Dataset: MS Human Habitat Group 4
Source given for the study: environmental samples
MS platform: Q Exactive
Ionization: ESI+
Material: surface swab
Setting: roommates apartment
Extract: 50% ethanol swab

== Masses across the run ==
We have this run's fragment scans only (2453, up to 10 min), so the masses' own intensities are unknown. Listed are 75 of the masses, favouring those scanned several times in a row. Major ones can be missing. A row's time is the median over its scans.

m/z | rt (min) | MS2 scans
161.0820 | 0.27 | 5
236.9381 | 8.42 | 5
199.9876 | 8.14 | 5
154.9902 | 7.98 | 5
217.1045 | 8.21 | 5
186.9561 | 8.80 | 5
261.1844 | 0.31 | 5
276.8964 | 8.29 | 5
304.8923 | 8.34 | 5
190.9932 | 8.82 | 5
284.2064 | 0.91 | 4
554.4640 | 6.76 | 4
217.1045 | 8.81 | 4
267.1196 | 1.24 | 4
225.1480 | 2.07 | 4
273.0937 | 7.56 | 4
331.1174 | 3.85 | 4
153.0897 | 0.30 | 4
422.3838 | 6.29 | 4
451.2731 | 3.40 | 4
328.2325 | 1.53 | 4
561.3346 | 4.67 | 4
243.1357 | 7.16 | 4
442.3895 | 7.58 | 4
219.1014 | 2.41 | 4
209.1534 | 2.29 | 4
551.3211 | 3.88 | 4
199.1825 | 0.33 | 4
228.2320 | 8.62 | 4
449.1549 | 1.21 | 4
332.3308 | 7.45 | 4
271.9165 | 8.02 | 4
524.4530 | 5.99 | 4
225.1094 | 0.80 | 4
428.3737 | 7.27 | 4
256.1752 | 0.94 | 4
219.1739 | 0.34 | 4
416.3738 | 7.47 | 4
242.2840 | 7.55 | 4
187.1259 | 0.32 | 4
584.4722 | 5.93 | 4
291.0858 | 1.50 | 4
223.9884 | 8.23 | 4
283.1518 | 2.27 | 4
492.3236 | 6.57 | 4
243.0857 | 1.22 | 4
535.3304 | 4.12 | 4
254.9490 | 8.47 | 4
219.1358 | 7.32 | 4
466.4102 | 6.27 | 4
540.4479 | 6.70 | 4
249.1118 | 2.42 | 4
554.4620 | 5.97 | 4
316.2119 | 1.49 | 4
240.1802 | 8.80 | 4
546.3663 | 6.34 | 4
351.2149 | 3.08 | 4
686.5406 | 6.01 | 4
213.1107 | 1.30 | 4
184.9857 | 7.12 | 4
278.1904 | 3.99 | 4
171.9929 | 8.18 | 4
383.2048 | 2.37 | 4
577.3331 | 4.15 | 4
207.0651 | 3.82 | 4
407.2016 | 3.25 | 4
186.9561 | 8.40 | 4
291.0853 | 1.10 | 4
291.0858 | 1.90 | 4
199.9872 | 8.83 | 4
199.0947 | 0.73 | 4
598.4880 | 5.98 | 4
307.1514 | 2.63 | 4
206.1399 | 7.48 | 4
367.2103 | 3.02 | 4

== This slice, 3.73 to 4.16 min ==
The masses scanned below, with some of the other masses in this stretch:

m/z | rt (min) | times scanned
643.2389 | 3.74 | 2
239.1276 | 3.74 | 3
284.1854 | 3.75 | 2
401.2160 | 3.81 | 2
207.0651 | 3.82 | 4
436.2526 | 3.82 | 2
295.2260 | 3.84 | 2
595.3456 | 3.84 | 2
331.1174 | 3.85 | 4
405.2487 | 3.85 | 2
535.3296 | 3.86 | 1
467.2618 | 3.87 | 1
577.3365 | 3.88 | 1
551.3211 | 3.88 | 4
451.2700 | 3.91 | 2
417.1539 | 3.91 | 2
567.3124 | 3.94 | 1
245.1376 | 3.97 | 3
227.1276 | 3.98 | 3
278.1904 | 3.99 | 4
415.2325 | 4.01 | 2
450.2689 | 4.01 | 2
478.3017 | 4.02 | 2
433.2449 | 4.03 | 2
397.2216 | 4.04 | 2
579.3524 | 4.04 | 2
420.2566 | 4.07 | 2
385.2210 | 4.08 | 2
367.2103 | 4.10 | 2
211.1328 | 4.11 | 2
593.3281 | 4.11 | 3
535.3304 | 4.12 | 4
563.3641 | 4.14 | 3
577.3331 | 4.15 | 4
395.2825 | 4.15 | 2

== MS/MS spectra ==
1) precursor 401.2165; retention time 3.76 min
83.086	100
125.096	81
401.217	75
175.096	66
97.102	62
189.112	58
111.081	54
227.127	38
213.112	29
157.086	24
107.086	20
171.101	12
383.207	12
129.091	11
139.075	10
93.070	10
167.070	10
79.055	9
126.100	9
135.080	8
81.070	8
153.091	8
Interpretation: Tentative composition C20H33O8+.
Peak assignments:
  m/z 79.055 C6H7+
  m/z 81.070 C6H9+
  m/z 83.086 C6H11+
  m/z 93.070 C7H9+
  m/z 97.102 C7H13+
  m/z 107.086 C8H11+
  m/z 111.081 C7H11O+
  m/z 129.091 C7H13O2+
  m/z 135.080 C9H11O+
  m/z 139.075 C8H11O2+
  m/z 153.091 C9H13O2+
  m/z 157.086 C8H13O3+
  m/z 167.070 C9H11O3+
  m/z 171.101 C9H15O3+
  m/z 175.096 C8H15O4+
  m/z 189.112 C9H17O4+
  m/z 213.112 C11H17O4+ loss of C9H16O4
  m/z 227.127 C12H19O4+ loss of C8H14O4
  m/z 383.207 C20H31O7+ loss of H2O
  m/z 401.217 precursor

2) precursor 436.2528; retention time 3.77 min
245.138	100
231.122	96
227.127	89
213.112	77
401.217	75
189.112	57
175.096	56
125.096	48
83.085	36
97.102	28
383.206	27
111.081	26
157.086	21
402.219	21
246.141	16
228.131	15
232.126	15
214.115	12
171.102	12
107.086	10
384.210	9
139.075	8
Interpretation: Tentative composition C20H38NO9+.
Peak assignments:
  m/z 83.085 C6H11+
  m/z 97.102 C7H13+
  m/z 107.086 C8H11+
  m/z 111.081 C7H11O+
  m/z 139.075 C8H11O2+
  m/z 157.086 C8H13O3+
  m/z 171.102 C9H15O3+
  m/z 175.096 C8H15O4+
  m/z 189.112 C9H17O4+
  m/z 213.112 C11H17O4+
  m/z 227.127 C12H19O4+
  m/z 231.122 C11H19O5+
  m/z 245.138 C12H21O5+ loss of C8H17NO4
  m/z 383.206 C20H31O7+ loss of 2 H2O + NH3
  m/z 401.217 C20H33O8+ loss of H2O + NH3

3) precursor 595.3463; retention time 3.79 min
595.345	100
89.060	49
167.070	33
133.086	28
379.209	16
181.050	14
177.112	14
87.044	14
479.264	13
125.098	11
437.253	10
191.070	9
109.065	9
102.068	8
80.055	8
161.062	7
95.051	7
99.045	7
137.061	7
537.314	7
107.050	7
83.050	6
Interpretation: Small ions: 133.086 C6H13O3+, 109.065 C7H9O+, 89.060 C4H9O2+, 87.044 C4H7O2+. No confident formula. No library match.

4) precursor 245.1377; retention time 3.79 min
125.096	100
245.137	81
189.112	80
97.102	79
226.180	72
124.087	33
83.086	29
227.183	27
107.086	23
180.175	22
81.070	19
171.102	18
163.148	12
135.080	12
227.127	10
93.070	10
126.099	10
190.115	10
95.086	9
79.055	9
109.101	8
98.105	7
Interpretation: Tentative composition C12H21O5+.
Peak assignments:
  m/z 79.055 C6H7+ loss of C6H14O5
  m/z 81.070 C6H9+ loss of C6H12O5
  m/z 83.086 C6H11+ loss of C6H10O5
  m/z 93.070 C7H9+ loss of C5H12O5
  m/z 95.086 C7H11+ loss of C5H10O5
  m/z 97.102 C7H13+ loss of C5H8O5
  m/z 107.086 C8H11+ loss of C4H10O5
  m/z 109.101 C8H13+ loss of C4H8O5
  m/z 135.080 C9H11O+
  m/z 171.102 C9H15O3+ loss of C3H6O2
  m/z 189.112 C9H17O4+ loss of C3H4O
  m/z 227.127 C12H19O4+ loss of H2O
  m/z 245.137 precursor

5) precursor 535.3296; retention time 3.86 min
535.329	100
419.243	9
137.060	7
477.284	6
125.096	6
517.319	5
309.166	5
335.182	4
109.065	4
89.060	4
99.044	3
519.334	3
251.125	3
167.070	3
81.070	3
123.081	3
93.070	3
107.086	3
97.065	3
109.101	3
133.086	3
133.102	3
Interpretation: Losses from the precursor: H2O to 517.319. Small ions: 133.102 C10H13+, 133.086 C6H13O3+, 109.101 C8H13+, 109.065 C7H9O+, 107.086 C8H11+, 99.044 C5H7O2+, 97.065 C6H9O+, 93.070 C7H9+, 89.060 C4H9O2+, 81.070 C6H9+. No confident formula. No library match.

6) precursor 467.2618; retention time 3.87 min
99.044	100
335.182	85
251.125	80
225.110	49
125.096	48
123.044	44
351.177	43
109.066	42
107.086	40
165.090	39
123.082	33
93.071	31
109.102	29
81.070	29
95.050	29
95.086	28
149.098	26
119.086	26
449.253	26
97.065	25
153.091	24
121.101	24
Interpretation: Losses from the precursor: H2O to 449.253. Small ions: 121.101 C9H13+, 119.086 C9H11+, 109.102 C8H13+, 107.086 C8H11+, 99.044 C5H7O2+, 97.065 C6H9O+, 95.086 C7H11+, 95.050 C6H7O+, 81.070 C6H9+. No confident formula. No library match.

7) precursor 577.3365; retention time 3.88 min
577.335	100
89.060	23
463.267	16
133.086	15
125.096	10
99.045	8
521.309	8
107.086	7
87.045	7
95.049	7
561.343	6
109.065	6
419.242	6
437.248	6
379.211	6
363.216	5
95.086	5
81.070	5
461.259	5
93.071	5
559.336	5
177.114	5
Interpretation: Tentative composition C30H50NaO9+. This spectrum alone may not be enough to confirm it.
Peak assignments:
  m/z 81.070 C6H9+
  m/z 87.045 C4H7O2+
  m/z 89.060 C4H9O2+
  m/z 95.049 C6H7O+
  m/z 95.086 C7H11+
  m/z 99.045 C5H7O2+
  m/z 107.086 C8H11+
  m/z 109.065 C7H9O+
  m/z 133.086 C6H13O3+
  m/z 379.211 C21H31O6+ loss of C9H19NaO3
  m/z 521.309 C27H46NaO8+ loss of C3H4O
  m/z 577.335 precursor

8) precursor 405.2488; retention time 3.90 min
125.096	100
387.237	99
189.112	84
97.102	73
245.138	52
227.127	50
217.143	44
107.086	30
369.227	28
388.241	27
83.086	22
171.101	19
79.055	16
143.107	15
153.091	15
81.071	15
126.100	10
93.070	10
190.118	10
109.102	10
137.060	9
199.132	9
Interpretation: Tentative composition C20H37O8+.
Peak assignments:
  m/z 79.055 C6H7+
  m/z 81.071 C6H9+
  m/z 83.086 C6H11+
  m/z 93.070 C7H9+
  m/z 97.102 C7H13+
  m/z 107.086 C8H11+
  m/z 109.102 C8H13+
  m/z 137.060 C8H9O2+
  m/z 143.107 C8H15O2+
  m/z 153.091 C9H13O2+
  m/z 171.101 C9H15O3+
  m/z 189.112 C9H17O4+
  m/z 199.132 C11H19O3+
  m/z 217.143 C11H21O4+ loss of C9H16O4
  m/z 227.127 C12H19O4+ loss of C8H18O4
  m/z 245.138 C12H21O5+ loss of C8H16O3
  m/z 369.227 C20H33O6+ loss of 2 H2O
  m/z 387.237 C20H35O7+ loss of H2O

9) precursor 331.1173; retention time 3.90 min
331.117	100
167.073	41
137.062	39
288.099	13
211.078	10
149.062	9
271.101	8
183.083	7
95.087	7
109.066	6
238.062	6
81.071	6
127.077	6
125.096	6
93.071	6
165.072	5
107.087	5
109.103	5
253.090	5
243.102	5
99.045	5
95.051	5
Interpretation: Ion formula C18H19O6+; adduct and structure open. A better scan would help confirm this.

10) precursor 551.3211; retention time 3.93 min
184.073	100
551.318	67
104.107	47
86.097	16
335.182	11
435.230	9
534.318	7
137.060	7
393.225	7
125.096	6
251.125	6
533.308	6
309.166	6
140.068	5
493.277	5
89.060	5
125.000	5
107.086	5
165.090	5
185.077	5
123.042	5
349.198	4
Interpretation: Small ions: 107.086 C8H11+, 104.107 C5H14NO+, 89.060 C4H9O2+, 86.097 C5H12N+. No confident formula. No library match.

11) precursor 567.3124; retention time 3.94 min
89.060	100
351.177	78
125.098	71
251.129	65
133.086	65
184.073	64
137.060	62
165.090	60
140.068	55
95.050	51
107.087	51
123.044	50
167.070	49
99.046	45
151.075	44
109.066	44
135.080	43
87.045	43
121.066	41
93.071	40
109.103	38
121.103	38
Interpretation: Small ions: 135.080 C9H11O+, 133.086 C6H13O3+, 95.050 C6H7O+, 89.060 C4H9O2+, 87.045 C4H7O2+. No confident formula. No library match.

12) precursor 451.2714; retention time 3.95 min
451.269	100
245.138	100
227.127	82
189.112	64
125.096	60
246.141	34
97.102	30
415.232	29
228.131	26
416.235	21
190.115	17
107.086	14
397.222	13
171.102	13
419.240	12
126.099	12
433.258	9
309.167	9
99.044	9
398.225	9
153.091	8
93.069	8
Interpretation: Tentative composition C21H40NO9+.

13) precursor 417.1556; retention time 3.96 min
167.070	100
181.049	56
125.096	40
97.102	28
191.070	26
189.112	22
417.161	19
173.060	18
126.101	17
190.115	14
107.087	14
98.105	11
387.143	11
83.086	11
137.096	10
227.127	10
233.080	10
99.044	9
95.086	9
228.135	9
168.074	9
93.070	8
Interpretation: Likely formula C22H24O8 ([M+H]+, ion C22H25O8+).
Peak assignments:
  m/z 83.086 C6H11+
  m/z 93.070 C7H9+
  m/z 95.086 C7H11+
  m/z 97.102 C7H13+
  m/z 99.044 C5H7O2+
  m/z 137.096 C9H13O+
  m/z 167.070 C9H11O3+
  m/z 173.060 C11H9O2+
  m/z 181.049 C9H9O4+
  m/z 189.112 C9H17O4+
  m/z 191.070 C11H11O3+
  m/z 227.127 C12H19O4+ loss of C10H6O4
  m/z 233.080 C13H13O4+ loss of C9H12O4
  m/z 387.143 C21H23O7+ loss of CH2O

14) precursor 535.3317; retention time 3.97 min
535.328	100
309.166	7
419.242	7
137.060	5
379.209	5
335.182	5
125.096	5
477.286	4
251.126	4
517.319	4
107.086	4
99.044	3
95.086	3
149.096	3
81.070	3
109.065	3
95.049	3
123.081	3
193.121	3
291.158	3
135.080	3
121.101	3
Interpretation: Small ions: 121.101 C9H13+, 109.065 C7H9O+, 107.086 C8H11+, 99.044 C5H7O2+, 95.086 C7H11+, 95.049 C6H7O+, 81.070 C6H9+. No confident formula. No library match.

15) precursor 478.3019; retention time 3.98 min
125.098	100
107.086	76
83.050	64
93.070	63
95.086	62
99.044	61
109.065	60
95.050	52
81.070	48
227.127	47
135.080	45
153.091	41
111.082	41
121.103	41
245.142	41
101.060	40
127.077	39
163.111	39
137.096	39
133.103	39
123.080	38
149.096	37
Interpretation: Tentative composition C23H44NO9+.
Peak assignments:
  m/z 81.070 C6H9+
  m/z 83.050 C5H7O+
  m/z 93.070 C7H9+
  m/z 95.086 C7H11+
  m/z 99.044 C5H7O2+
  m/z 101.060 C5H9O2+
  m/z 107.086 C8H11+
  m/z 109.065 C7H9O+
  m/z 135.080 C9H11O+
  m/z 137.096 C9H13O+
  m/z 149.096 C10H13O+
  m/z 153.091 C9H13O2+
  m/z 163.111 C11H15O+

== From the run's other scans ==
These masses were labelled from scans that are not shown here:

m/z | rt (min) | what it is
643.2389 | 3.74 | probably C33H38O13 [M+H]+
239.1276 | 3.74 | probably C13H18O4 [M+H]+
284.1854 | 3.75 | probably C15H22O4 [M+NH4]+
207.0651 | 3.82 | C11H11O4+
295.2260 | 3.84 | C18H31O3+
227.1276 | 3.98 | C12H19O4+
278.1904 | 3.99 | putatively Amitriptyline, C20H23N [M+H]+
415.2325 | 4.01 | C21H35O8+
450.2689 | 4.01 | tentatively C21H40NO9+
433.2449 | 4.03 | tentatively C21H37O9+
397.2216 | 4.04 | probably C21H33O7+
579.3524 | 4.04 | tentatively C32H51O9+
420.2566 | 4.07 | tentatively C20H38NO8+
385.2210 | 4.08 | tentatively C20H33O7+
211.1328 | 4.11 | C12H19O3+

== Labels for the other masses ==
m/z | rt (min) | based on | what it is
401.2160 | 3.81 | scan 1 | tentatively C20H33O8+
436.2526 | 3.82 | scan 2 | tentatively C20H38NO9+
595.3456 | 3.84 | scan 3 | unassigned
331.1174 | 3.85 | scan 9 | probably C18H19O6+
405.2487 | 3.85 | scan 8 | tentatively C20H37O8+
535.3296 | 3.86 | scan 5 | unassigned
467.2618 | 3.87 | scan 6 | unassigned
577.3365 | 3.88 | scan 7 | tentatively C30H50NaO9+
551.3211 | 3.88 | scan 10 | unassigned
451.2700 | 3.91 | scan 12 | perhaps an isotope peak of C21H40NO9+
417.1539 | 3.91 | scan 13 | probably C22H24O8 [M+H]+
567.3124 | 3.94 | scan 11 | unassigned
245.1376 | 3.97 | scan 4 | tentatively C12H21O5+
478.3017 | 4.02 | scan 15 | tentatively C23H44NO9+
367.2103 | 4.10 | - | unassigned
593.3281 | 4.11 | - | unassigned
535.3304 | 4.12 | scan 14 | unassigned
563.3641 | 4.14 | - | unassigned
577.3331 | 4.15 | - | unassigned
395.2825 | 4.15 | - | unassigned